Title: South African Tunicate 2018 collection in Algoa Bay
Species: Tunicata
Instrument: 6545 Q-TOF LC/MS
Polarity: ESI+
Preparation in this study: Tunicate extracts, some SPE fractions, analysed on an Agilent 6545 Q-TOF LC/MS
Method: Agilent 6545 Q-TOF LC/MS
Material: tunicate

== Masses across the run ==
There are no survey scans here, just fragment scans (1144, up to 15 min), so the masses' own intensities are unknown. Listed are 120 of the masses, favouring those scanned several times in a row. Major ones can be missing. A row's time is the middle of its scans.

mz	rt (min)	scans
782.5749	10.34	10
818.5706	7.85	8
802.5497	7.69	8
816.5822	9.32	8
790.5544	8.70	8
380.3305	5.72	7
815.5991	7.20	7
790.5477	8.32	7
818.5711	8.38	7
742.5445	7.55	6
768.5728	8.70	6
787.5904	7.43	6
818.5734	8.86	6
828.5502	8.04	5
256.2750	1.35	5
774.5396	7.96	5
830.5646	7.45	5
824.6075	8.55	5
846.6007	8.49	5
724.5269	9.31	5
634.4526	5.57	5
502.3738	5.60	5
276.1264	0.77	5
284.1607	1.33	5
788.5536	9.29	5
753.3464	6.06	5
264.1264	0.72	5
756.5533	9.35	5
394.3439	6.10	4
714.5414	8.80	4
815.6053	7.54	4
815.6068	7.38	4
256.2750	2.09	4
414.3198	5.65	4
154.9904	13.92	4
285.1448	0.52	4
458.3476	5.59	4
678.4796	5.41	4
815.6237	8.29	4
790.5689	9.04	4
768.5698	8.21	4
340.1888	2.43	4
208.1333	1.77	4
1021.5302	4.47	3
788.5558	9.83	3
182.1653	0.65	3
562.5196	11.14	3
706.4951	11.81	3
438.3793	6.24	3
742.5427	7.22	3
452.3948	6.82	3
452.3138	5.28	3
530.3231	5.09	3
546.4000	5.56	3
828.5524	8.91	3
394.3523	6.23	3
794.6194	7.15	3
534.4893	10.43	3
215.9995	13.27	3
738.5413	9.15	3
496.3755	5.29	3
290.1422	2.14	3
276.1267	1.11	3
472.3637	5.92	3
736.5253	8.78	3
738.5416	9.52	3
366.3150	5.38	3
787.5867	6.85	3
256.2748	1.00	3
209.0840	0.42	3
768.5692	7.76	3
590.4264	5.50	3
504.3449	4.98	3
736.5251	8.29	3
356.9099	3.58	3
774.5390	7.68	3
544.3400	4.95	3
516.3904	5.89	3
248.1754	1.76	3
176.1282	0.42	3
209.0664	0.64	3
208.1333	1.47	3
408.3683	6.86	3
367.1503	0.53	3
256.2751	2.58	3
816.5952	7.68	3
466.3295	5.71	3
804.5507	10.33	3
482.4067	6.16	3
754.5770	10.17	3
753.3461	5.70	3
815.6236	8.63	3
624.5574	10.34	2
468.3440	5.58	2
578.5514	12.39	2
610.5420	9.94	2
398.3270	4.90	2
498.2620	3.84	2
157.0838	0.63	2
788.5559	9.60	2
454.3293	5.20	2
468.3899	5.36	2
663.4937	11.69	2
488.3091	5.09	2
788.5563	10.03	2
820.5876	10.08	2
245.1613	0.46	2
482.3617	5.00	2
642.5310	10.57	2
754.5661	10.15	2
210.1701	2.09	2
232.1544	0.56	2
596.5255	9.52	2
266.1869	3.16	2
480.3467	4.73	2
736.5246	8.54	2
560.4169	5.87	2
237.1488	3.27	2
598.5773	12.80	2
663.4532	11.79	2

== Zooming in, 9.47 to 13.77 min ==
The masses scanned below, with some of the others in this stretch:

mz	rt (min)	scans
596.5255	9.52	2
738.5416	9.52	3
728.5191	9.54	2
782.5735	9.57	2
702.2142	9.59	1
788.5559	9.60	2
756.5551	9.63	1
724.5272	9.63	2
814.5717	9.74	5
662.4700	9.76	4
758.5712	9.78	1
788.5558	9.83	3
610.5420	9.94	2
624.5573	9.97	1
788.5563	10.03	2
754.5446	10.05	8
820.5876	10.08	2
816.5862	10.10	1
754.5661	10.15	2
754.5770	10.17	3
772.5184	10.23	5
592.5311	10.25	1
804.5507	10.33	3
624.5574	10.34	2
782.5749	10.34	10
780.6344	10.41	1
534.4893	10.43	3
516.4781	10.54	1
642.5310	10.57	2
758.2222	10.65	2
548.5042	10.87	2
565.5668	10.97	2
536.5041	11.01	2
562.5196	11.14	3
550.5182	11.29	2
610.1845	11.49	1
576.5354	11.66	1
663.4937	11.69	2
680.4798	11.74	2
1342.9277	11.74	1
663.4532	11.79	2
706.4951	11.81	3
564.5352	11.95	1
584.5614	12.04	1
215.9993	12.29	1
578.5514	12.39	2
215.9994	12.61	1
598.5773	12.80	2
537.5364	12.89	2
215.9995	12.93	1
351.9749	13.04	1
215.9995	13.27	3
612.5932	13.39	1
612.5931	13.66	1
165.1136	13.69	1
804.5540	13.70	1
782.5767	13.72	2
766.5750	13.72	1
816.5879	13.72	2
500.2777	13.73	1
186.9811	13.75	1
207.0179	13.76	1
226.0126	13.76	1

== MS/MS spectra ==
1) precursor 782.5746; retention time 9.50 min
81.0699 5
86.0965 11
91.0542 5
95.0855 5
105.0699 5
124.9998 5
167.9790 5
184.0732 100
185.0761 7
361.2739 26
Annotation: A weak lead: PC 36:4, C44H80NO8P, [M+H]+. Estimated probability 0.56.
Annotated peaks: 81.0699: C6H9+; 86.0965: C5H12N+; 91.0542: C7H7+; 95.0855: C7H11+; 105.0699: C8H9+; 124.9998: C2H6O4P+; 184.0732: C5H15NO4P+; 361.2739: C23H37O3+

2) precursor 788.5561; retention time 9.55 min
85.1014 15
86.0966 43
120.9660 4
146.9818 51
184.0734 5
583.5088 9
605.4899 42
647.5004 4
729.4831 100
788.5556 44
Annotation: C44H80NNaO7P+; most likely C44H80NO7P as [M+Na]+. No structure assigned. Estimated probability 0.88.
Annotated peaks: 85.1014: C6H13+; 86.0966: C5H12N+; 146.9818: C2H5NaO4P+; 729.4831: C41H71NaO7P+ loss of C3H9N; 788.5556: C44H80NNaO7P+ precursor

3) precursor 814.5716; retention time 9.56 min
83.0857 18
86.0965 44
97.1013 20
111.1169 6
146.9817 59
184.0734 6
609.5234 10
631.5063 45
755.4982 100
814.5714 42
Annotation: Probably PC O-38:6, C46H82NO7P, as [M+Na]+. Estimated probability 0.88.
Annotated peaks: 83.0857: C6H11+; 86.0965: C5H12N+; 97.1013: C7H13+; 111.1169: C8H15+; 146.9817: C2H5NaO4P+; 755.4982: C43H73NaO7P+ loss of C3H9N; 814.5714: C46H82NNaO7P+ precursor

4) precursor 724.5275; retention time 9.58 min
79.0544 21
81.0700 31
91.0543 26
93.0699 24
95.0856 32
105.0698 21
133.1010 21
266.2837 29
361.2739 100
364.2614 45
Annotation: A weak lead: PE O-36:5, C41H74NO7P, [M+H]+. Estimated probability 0.54.
Annotated peaks: 79.0544: C6H7+; 81.0700: C6H9+; 91.0543: C7H7+; 93.0699: C7H9+; 95.0856: C7H11+; 105.0698: C8H9+; 133.1010: C10H13+; 266.2837: C18H36N+; 361.2739: C23H37O3+

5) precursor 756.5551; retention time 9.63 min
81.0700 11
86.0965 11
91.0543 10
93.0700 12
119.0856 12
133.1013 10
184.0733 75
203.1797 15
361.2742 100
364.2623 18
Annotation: C42H79NO8P+; most likely C42H78NO8P as [M+H]+. No structure assigned. Estimated probability 0.83.
Annotated peaks: 81.0700: C6H9+; 86.0965: C5H12N+; 91.0543: C7H7+; 93.0700: C7H9+; 119.0856: C9H11+; 133.1013: C10H13+; 184.0733: C5H15NO4P+; 203.1797: C15H23+; 361.2742: C23H37O3+

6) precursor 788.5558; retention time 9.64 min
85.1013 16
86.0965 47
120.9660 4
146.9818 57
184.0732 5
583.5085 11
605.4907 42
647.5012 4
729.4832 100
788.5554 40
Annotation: C44H80NNaO7P+; most likely C44H80NO7P as [M+Na]+. No structure assigned. Estimated probability 0.88.
Annotated peaks: 85.1013: C6H13+; 86.0965: C5H12N+; 146.9818: C2H5NaO4P+; 729.4832: C41H71NaO7P+ loss of C3H9N; 788.5554: C44H80NNaO7P+ precursor

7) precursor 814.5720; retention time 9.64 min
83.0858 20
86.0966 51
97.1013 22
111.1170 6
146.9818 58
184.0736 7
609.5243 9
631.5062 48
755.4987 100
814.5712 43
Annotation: Probably PC O-38:6, C46H82NO7P, as [M+Na]+. Estimated probability 0.89.
Annotated peaks: 83.0858: C6H11+; 86.0966: C5H12N+; 97.1013: C7H13+; 111.1170: C8H15+; 146.9818: C2H5NaO4P+; 755.4987: C43H73NaO7P+ loss of C3H9N; 814.5712: C46H82NNaO7P+ precursor

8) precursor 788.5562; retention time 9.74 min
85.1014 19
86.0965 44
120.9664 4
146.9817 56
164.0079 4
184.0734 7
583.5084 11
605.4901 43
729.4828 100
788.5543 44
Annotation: C44H80NNaO7P+; most likely C44H80NO7P as [M+Na]+. No structure assigned. Estimated probability 0.89.
Annotated peaks: 85.1014: C6H13+; 86.0965: C5H12N+; 146.9817: C2H5NaO4P+; 164.0079: C2H8NNaO4P+; 729.4828: C41H71NaO7P+ loss of C3H9N; 788.5543: C44H80NNaO7P+ precursor

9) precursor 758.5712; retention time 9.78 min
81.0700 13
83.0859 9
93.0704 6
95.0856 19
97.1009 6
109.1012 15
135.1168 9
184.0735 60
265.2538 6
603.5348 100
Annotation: The ion is C42H81NO8P+. Estimated probability 0.99.
Annotated peaks: 81.0700: C6H9+; 83.0859: C6H11+; 93.0704: C7H9+; 95.0856: C7H11+; 97.1009: C7H13+; 109.1012: C8H13+; 135.1168: C10H15+; 184.0735: C5H15NO4P+; 265.2538: C18H33O+; 603.5348: C39H71O4+

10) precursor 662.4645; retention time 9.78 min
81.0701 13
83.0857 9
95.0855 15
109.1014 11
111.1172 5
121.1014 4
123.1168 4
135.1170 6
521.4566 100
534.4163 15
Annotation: Fragments with one fitting formula: 135.1170 C10H15+, 109.1014 C8H13+, 95.0855 C7H11+, 83.0857 C6H11+, 81.0701 C6H9+. Formula candidates: C38H64NO8+, score 0.25.

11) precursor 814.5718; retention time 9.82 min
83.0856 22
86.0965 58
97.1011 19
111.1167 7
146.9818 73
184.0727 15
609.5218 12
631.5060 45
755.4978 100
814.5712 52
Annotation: Probably PC O-38:6, C46H82NO7P, as [M+Na]+. Estimated probability 0.89.
Annotated peaks: 83.0856: C6H11+; 86.0965: C5H12N+; 97.1011: C7H13+; 111.1167: C8H15+; 146.9818: C2H5NaO4P+; 755.4978: C43H73NaO7P+ loss of C3H9N; 814.5712: C46H82NNaO7P+ precursor

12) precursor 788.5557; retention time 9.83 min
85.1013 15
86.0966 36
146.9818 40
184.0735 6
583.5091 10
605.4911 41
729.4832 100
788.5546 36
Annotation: C44H80NNaO7P+; most likely C44H80NO7P as [M+Na]+. No structure assigned. Estimated probability 0.89.
Annotated peaks: 85.1013: C6H13+; 86.0966: C5H12N+; 146.9818: C2H5NaO4P+; 729.4832: C41H71NaO7P+ loss of C3H9N; 788.5546: C44H80NNaO7P+ precursor

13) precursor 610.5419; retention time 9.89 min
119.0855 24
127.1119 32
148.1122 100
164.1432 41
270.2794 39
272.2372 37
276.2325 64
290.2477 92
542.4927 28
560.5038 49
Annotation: Best ion formula, uncertain: C37H72NO5+. Estimated probability 0.69.
Annotated peaks: 119.0855: C9H11+; 127.1119: C8H15O+; 148.1122: C10H14N+; 164.1432: C11H18N+; 270.2794: C17H36NO+; 272.2372: C19H30N+; 276.2325: C18H30NO+; 290.2477: C19H32NO+; 542.4927: C36H64NO2+; 560.5038: C36H66NO3+

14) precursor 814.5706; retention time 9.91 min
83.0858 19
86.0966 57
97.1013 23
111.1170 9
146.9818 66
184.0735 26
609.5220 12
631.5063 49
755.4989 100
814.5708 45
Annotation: Probably PC O-38:6, C46H82NO7P, as [M+Na]+. Estimated probability 0.88.
Annotated peaks: 83.0858: C6H11+; 86.0966: C5H12N+; 97.1013: C7H13+; 111.1170: C8H15+; 146.9818: C2H5NaO4P+; 755.4989: C43H73NaO7P+ loss of C3H9N; 814.5708: C46H82NNaO7P+ precursor

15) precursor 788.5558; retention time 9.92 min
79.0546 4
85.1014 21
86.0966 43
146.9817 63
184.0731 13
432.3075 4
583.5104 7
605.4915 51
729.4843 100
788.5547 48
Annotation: C44H80NNaO7P+; most likely C44H80NO7P as [M+Na]+. No structure assigned. Estimated probability 0.88.
Annotated peaks: 79.0546: C6H7+; 85.1014: C6H13+; 86.0966: C5H12N+; 146.9817: C2H5NaO4P+; 432.3075: C24H43NNaO4+; 583.5104: C39H67O3+; 729.4843: C41H71NaO7P+ loss of C3H9N; 788.5547: C44H80NNaO7P+ precursor

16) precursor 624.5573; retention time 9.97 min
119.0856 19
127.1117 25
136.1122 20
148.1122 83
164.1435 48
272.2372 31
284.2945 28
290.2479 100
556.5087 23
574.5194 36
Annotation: Formula candidates: C38H74NO5+, score 0.77. Assuming C38H74NO5+: fragment formulas: 574.5194 C37H68NO3+, 556.5087 C37H66NO2+, 290.2479 C19H32NO+, 284.2945 C18H38NO+, 272.2372 C19H30N+, 164.1435 C11H18N+, 127.1117 C8H15O+, 119.0856 C9H11+.

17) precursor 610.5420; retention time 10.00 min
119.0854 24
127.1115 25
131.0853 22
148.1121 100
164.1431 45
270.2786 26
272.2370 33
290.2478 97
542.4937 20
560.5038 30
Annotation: Best ion formula, uncertain: C37H72NO5+. Estimated probability 0.69.
Annotated peaks: 119.0854: C9H11+; 127.1115: C8H15O+; 131.0853: C10H11+; 148.1121: C10H14N+; 164.1431: C11H18N+; 270.2786: C17H36NO+; 272.2370: C19H30N+; 290.2478: C19H32NO+; 542.4937: C36H64NO2+; 560.5038: C36H66NO3+

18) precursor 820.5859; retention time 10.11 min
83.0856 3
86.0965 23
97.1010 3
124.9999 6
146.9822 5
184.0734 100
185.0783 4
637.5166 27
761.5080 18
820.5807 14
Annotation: C47H83NO8P+; most likely C47H82NO8P as [M+H]+. No structure assigned. Estimated probability 0.93.
Annotated peaks: 86.0965: C5H12N+; 124.9999: C2H6O4P+; 184.0734: C5H15NO4P+; 761.5080: C44H74O8P+ loss of C3H9N; 820.5807: C47H83NO8P+ precursor

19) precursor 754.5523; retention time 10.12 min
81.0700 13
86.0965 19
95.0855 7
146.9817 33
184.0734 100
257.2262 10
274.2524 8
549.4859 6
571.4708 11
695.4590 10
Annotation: Fragments with one fitting formula: 95.0855 C7H11+, 86.0965 C5H12N+, 81.0700 C6H9+.

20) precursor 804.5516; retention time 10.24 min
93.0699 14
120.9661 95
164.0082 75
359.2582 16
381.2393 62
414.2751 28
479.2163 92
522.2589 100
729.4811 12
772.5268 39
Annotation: Best ion formula, uncertain: C46H79NO8P+. This scan alone may not settle the call. Estimated probability 0.85.
Annotated peaks: 93.0699: C7H9+; 359.2582: C23H35O3+; 381.2393: C18H38O6P+; 414.2751: C22H41NO4P+; 479.2163: C25H36O7P+; 522.2589: C27H41NO7P+; 729.4811: C43H70O7P+ loss of C3H9NO; 772.5268: C45H75NO7P+ loss of CH4O

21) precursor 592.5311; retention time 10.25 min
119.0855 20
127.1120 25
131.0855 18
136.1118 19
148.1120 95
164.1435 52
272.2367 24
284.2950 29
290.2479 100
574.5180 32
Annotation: Best ion formula, uncertain: C37H70NO4+. Estimated probability 0.61.
Annotated peaks: 119.0855: C9H11+; 127.1120: C8H15O+; 131.0855: C10H11+; 136.1118: C9H14N+; 148.1120: C10H14N+; 164.1435: C11H18N+; 272.2367: C19H30N+; 284.2950: C18H38NO+; 290.2479: C19H32NO+; 574.5180: C37H68NO3+ loss of H2O

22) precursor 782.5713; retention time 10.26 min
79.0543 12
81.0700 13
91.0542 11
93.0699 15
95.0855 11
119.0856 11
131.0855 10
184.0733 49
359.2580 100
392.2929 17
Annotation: A weak lead: PC O-36:5;O, C44H80NO8P, [M+H]+. Estimated probability 0.53.
Annotated peaks: 79.0543: C6H7+; 81.0700: C6H9+; 91.0542: C7H7+; 93.0699: C7H9+; 95.0855: C7H11+; 119.0856: C9H11+; 131.0855: C10H11+; 184.0733: C5H15NO4P+; 359.2580: C23H35O3+

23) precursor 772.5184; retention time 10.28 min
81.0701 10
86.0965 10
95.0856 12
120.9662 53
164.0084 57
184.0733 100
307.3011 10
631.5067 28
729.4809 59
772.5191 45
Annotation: Fragments with one fitting formula: 95.0856 C7H11+, 86.0965 C5H12N+, 81.0701 C6H9+.

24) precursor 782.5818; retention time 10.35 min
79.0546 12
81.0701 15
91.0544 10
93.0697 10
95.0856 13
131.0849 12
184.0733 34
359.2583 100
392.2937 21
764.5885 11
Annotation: Fragments with one fitting formula: 131.0849 C10H11+, 95.0856 C7H11+, 93.0697 C7H9+, 91.0544 C7H7+, 81.0701 C6H9+, 79.0546 C6H7+.

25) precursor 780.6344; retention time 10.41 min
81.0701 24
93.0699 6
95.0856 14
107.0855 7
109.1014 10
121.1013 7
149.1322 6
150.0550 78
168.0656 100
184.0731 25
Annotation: Fragments with one fitting formula: 149.1322 C11H17+, 121.1013 C9H13+, 109.1014 C8H13+, 107.0855 C8H11+, 95.0856 C7H11+, 93.0699 C7H9+, 81.0701 C6H9+.

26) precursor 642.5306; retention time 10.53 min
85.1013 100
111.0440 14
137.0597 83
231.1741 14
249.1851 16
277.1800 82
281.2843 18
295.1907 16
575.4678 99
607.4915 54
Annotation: C37H72NO7+; most likely C37H68O7 as [M+NH4]+. No structure assigned. Estimated probability 0.92.
Annotated peaks: 85.1013: C6H13+; 111.0440: C6H7O2+; 137.0597: C8H9O2+; 231.1741: C16H23O+; 249.1851: C16H25O2+; 277.1800: C17H25O3+; 281.2843: C19H37O+; 295.1907: C17H27O4+; 575.4678: C36H63O5+; 607.4915: C37H67O6+ loss of H2O + NH3

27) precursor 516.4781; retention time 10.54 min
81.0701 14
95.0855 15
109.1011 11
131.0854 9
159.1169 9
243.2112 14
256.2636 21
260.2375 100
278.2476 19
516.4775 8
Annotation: The ion is C34H62NO2+. Estimated probability 1.00.
Annotated peaks: 81.0701: C6H9+; 95.0855: C7H11+; 109.1011: C8H13+; 131.0854: C10H11+; 159.1169: C12H15+; 243.2112: C18H27+; 256.2636: C16H34NO+; 260.2375: C18H30N+; 278.2476: C18H32NO+; 516.4775: C34H62NO2+ precursor

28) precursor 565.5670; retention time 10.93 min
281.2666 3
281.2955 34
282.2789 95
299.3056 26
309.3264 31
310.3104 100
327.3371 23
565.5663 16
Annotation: Likely N-[2-(hexadecanoylamino)ethyl]octadecanamide, CCCCCCCCCCCCCCCCCC(=O)NCCNC(=O)CCCCCCCCCCCCCCC or a close isomer (C36H72N2O2, [M+H]+). Estimated probability 0.73.
Annotated peaks: 281.2955: C18H37N2+; 282.2789: C18H36NO+; 299.3056: C18H39N2O+; 309.3264: C20H41N2+; 310.3104: C20H40NO+; 327.3371: C20H43N2O+; 565.5663: C36H73N2O2+ precursor

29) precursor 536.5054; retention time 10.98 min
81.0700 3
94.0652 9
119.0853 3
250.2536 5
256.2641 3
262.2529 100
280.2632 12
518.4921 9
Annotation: C34H66NO3+; most likely C34H65NO3 as [M+H]+. No structure assigned. Estimated probability 0.98.
Annotated peaks: 94.0652: C6H8N+; 250.2536: C17H32N+; 262.2529: C18H32N+; 280.2632: C18H34NO+; 518.4921: C34H64NO2+ loss of H2O

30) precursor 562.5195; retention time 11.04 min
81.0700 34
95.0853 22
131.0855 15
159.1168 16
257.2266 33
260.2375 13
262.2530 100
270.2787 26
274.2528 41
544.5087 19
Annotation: A weak lead: Cer 36:3;O2, C36H67NO3, [M+H]+. Estimated probability 0.51.
Annotated peaks: 81.0700: C6H9+; 95.0853: C7H11+; 131.0855: C10H11+; 159.1168: C12H15+; 257.2266: C19H29+; 260.2375: C18H30N+; 262.2530: C18H32N+; 270.2787: C17H36NO+; 274.2528: C19H32N+; 544.5087: C36H66NO2+ loss of H2O

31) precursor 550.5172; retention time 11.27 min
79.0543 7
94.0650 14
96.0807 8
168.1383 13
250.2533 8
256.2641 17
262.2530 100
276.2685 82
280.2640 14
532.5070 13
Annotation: C35H68NO3+; most likely C35H67NO3 as [M+H]+. No structure assigned. Estimated probability 0.97.
Annotated peaks: 79.0543: C6H7+; 94.0650: C6H8N+; 96.0807: C6H10N+; 168.1383: C10H18NO+; 250.2533: C17H32N+; 256.2641: C16H34NO+; 262.2530: C18H32N+; 276.2685: C19H34N+; 280.2640: C18H34NO+; 532.5070: C35H66NO2+ loss of H2O

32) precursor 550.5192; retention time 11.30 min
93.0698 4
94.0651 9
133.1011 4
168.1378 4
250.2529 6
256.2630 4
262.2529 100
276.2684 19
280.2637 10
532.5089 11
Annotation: C35H68NO3+; most likely C35H67NO3 as [M+H]+. No structure assigned. Estimated probability 0.98.
Annotated peaks: 93.0698: C7H9+; 94.0651: C6H8N+; 168.1378: C10H18NO+; 250.2529: C17H32N+; 262.2529: C18H32N+; 276.2684: C19H34N+; 280.2637: C18H34NO+; 532.5089: C35H66NO2+ loss of H2O

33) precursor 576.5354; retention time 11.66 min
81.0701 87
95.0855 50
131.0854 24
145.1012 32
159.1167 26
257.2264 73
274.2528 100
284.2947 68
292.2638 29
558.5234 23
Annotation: C37H70NO3+; most likely C37H69NO3 as [M+H]+. No structure assigned. Estimated probability 0.93.
Annotated peaks: 81.0701: C6H9+; 95.0855: C7H11+; 131.0854: C10H11+; 145.1012: C11H13+; 159.1167: C12H15+; 257.2264: C19H29+; 274.2528: C19H32N+; 284.2947: C18H38NO+; 292.2638: C19H34NO+; 558.5234: C37H68NO2+ loss of H2O

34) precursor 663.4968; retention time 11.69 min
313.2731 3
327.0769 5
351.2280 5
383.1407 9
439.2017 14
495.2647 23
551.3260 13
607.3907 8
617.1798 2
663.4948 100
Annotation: The ion is C41H68NaO5+. Another ion of the same compound would help confirm this.

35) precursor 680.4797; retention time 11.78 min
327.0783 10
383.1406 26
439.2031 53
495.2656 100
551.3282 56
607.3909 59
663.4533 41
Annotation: Likely Tris(2,4-di-tert-butylphenyl)phosphate, CC(C)(C)c1ccc(OP(=O)(Oc2ccc(C(C)(C)C)cc2C(C)(C)C)Oc2ccc(C(C)(C)C)cc2C(C)(C)C)c(C(C)(C)C)c1 (C42H63O4P, [M+NH4]+). Estimated probability 0.84.
Candidates for C42H63O4P [M+NH4]+, with the chance of each: Tris(2,4-di-tert-butylphenyl)phosphate, CC(C)(C)c1ccc(OP(=O)(Oc2ccc(C(C)(C)C)cc2C(C)(C)C)Oc2ccc(C(C)(C)C)cc2C(C)(C)C)c(C(C)(C)C)c1 (84%); not listed (16%)
Annotated peaks: 383.1406: C22H24O4P+; 439.2031: C26H32O4P+; 495.2656: C30H40O4P+; 551.3282: C34H48O4P+; 607.3909: C38H56O4P+ loss of C4H11N; 663.4533: C42H64O4P+ loss of NH3

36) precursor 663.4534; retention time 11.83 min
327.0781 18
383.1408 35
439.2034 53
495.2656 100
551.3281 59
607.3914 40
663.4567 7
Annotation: Comes out with scan 35, and the two masses fit one molecule, C42H63O4P, as [M+NH4]+ there and [M+H]+ here. Putatively Tris(2,4-di-tert-butylphenyl)phosphate (C42H63O4P, [M+H]+): CC(C)(C)c1ccc(OP(=O)(Oc2ccc(C(C)(C)C)cc2C(C)(C)C)Oc2ccc(C(C)(C)C)cc2C(C)(C)C)c(C(C)(C)C)c1 A positional isomer or stereoisomer could give the same spectrum.
Annotated peaks: 383.1408: C22H24O4P+; 439.2034: C26H32O4P+; 495.2656: C30H40O4P+; 551.3281: C34H48O4P+; 607.3914: C38H56O4P+ loss of C4H8; 663.4567: C42H64O4P+ precursor

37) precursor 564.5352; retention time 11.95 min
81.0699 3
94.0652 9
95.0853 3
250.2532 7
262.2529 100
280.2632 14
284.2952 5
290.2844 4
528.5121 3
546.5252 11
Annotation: A weak lead: Cer 36:2;O2, C36H69NO3, [M+H]+. Estimated probability 0.63.
Annotated peaks: 94.0652: C6H8N+; 250.2532: C17H32N+; 262.2529: C18H32N+; 280.2632: C18H34NO+; 284.2952: C18H38NO+; 546.5252: C36H68NO2+ loss of H2O

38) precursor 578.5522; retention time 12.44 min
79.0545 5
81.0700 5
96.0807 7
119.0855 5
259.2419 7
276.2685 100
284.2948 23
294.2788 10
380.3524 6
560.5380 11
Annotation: C37H72NO3+; most likely C37H71NO3 as [M+H]+. No structure assigned. Estimated probability 0.99.
Annotated peaks: 79.0545: C6H7+; 81.0700: C6H9+; 96.0807: C6H10N+; 119.0855: C9H11+; 259.2419: C19H31+; 276.2685: C19H34N+; 284.2948: C18H38NO+; 294.2788: C19H36NO+; 380.3524: C24H46NO2+; 560.5380: C37H70NO2+ loss of H2O

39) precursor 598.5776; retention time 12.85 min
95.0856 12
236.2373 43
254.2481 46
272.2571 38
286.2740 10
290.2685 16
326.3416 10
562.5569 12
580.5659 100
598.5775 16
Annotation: Probably Cer 37:0;O3, C37H75NO4, as [M+H]+. Estimated probability 0.72.
Annotated peaks: 95.0856: C7H11+; 236.2373: C16H30N+; 254.2481: C16H32NO+; 272.2571: C16H34NO2+; 286.2740: C17H36NO2+; 290.2685: C16H36NO3+; 326.3416: C21H44NO+; 562.5569: C37H72NO2+ loss of 2 H2O; 580.5659: C37H74NO3+ loss of H2O; 598.5775: C37H76NO4+ precursor

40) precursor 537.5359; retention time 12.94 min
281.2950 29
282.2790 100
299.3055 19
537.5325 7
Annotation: Likely N-[2-(hexadecanoylamino)ethyl]hexadecanamide, CCCCCCCCCCCCCCCC(=O)NCCNC(=O)CCCCCCCCCCCCCCC or a close isomer (C34H68N2O2, [M+H]+). Estimated probability 0.73.
Annotated peaks: 281.2950: C18H37N2+; 282.2790: C18H36NO+; 299.3055: C18H39N2O+; 537.5325: C34H69N2O2+ precursor

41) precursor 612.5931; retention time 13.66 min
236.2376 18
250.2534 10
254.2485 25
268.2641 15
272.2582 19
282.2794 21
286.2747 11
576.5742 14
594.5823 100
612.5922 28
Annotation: C38H78NO4+; most likely C38H77NO4 as [M+H]+. No structure assigned. Estimated probability 1.00.
Annotated peaks: 236.2376: C16H30N+; 250.2534: C17H32N+; 254.2485: C16H32NO+; 268.2641: C17H34NO+; 272.2582: C16H34NO2+; 282.2794: C18H36NO+; 286.2747: C17H36NO2+; 576.5742: C38H74NO2+ loss of 2 H2O; 594.5823: C38H76NO3+ loss of H2O; 612.5922: C38H78NO4+ precursor

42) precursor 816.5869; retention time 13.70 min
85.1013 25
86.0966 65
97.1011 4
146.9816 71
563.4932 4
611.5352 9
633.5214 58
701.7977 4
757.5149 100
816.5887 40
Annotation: Best ion formula, uncertain: C46H84NNaO7P+. Estimated probability 0.67.
Annotated peaks: 85.1013: C6H13+; 86.0966: C5H12N+; 97.1011: C7H13+; 146.9816: C2H5NaO4P+; 757.5149: C43H75NaO7P+ loss of C3H9N; 816.5887: C46H84NNaO7P+ precursor

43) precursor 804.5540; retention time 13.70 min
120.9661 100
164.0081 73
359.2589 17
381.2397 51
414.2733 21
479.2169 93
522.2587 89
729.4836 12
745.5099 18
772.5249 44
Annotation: Losses from the precursor: CH4O to 772.5249.

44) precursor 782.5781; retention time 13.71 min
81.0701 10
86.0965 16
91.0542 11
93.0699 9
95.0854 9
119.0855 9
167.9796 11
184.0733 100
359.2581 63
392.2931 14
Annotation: Fragments with one fitting formula: 119.0855 C9H11+, 95.0854 C7H11+, 93.0699 C7H9+, 91.0542 C7H7+, 86.0965 C5H12N+, 81.0701 C6H9+.

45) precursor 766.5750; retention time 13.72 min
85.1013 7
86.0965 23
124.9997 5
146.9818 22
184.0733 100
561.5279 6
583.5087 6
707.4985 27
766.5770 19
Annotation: The ion is C44H81NO7P+. Estimated probability 1.00.
Annotated peaks: 85.1013: C6H13+; 86.0965: C5H12N+; 124.9997: C2H6O4P+; 184.0733: C5H15NO4P+; 583.5087: C39H67O3+; 707.4985: C41H72O7P+ loss of C3H9N; 766.5770: C44H81NO7P+ precursor

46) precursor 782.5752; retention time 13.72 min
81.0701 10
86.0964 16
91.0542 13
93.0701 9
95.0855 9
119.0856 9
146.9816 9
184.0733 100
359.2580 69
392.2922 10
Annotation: Fragments with one fitting formula: 119.0856 C9H11+, 95.0855 C7H11+, 93.0701 C7H9+, 91.0542 C7H7+, 86.0964 C5H12N+, 81.0701 C6H9+.

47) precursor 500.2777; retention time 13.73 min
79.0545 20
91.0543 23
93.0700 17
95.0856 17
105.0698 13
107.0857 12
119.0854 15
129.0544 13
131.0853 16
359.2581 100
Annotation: Level 3: LPE 20:5 | C25H42NO7P | [M+H]+.
Annotated peaks: 79.0545: C6H7+; 91.0543: C7H7+; 93.0700: C7H9+; 95.0856: C7H11+; 105.0698: C8H9+; 107.0857: C8H11+; 119.0854: C9H11+; 129.0544: C6H9O3+; 131.0853: C10H11+; 359.2581: C23H35O3+

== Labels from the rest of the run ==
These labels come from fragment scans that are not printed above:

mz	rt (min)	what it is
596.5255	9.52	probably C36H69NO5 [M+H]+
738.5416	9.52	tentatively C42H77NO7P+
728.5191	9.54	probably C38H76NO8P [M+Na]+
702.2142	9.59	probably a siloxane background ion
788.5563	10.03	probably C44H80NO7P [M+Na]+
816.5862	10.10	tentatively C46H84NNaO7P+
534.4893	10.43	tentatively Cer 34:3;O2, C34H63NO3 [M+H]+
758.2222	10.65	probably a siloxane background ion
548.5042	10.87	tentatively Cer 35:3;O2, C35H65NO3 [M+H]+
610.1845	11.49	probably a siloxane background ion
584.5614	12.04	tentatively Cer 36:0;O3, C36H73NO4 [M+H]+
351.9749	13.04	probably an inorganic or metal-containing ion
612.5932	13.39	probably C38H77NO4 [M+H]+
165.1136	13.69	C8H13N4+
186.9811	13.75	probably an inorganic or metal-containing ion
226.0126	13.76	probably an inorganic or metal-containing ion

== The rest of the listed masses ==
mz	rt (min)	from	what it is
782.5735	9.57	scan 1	tentatively PC 36:4, C44H80NO8P [M+H]+
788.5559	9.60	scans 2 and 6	probably C44H80NO7P [M+Na]+
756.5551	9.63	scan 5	probably C42H78NO8P [M+H]+
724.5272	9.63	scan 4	tentatively PE O-36:5, C41H74NO7P [M+H]+
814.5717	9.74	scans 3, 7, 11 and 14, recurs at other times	likely PC O-38:6, C46H82NO7P [M+Na]+ (perhaps background, or a peak's tail)
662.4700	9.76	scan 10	unknown
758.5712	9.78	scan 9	C42H81NO8P+
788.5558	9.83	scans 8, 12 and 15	probably C44H80NO7P [M+Na]+
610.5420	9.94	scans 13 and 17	tentatively C37H72NO5+
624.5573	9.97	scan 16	unknown
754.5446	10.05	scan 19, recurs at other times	unknown (perhaps background, or a peak's tail)
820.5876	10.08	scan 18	probably C47H82NO8P [M+H]+
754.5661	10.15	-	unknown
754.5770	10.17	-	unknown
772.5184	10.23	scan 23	unknown
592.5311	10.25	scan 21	tentatively C37H70NO4+
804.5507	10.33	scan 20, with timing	tentatively C46H79NO8P+, though it may just be [M+Na]+ of the molecule that gives 782.5749 (tentatively PC O-36:5;O)
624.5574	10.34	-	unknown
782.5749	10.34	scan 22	tentatively PC O-36:5;O, C44H80NO8P [M+H]+
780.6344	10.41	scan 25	unknown
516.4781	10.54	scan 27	C34H62NO2+
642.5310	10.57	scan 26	probably C37H68O7 [M+NH4]+
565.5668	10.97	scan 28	likely N-[2-(hexadecanoylamino)ethyl]octadecanamide or an isomer, C36H72N2O2 [M+H]+, usually a lab contaminant
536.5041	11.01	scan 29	probably C34H65NO3 [M+H]+
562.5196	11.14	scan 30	tentatively Cer 36:3;O2, C36H67NO3 [M+H]+
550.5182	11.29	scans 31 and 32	probably C35H67NO3 [M+H]+
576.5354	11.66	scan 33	probably C37H69NO3 [M+H]+
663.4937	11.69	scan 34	probably C41H68NaO5+
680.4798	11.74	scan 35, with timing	probably [M+NH4]+ of the molecule that gives 663.4532 (putatively Tris(2,4-di-tert-butylphenyl)phosphate), usually a lab contaminant
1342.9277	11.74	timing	probably [2M+NH4]+ of the molecule that gives 663.4532 (putatively Tris(2,4-di-tert-butylphenyl)phosphate), usually a lab contaminant
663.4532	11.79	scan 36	putatively Tris(2,4-di-tert-butylphenyl)phosphate, C42H63O4P [M+H]+, usually a lab contaminant
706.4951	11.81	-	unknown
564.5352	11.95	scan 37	tentatively Cer 36:2;O2, C36H69NO3 [M+H]+
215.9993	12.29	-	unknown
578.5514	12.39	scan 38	probably C37H71NO3 [M+H]+
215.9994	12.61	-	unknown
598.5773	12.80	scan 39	likely Cer 37:0;O3, C37H75NO4 [M+H]+
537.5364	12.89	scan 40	likely N-[2-(hexadecanoylamino)ethyl]hexadecanamide or an isomer, C34H68N2O2 [M+H]+, usually a lab contaminant
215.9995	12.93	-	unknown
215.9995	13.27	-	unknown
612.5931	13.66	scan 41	probably C38H77NO4 [M+H]+
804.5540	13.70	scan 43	unknown
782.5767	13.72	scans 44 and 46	unknown
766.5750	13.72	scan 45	C44H81NO7P+
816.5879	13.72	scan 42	tentatively C46H84NNaO7P+
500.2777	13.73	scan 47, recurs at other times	LPE 20:5, C25H42NO7P [M+H]+ (perhaps background, or a peak's tail)
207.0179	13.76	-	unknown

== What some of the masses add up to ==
- At 11.79 min, 3 masses probably come from one molecule, putatively Tris(2,4-di-tert-butylphenyl)phosphate (C42H63O4P), usually a lab contaminant: 663.4532 [M+H]+, 680.4798 [M+NH4]+ and 1342.9277 [2M+NH4]+.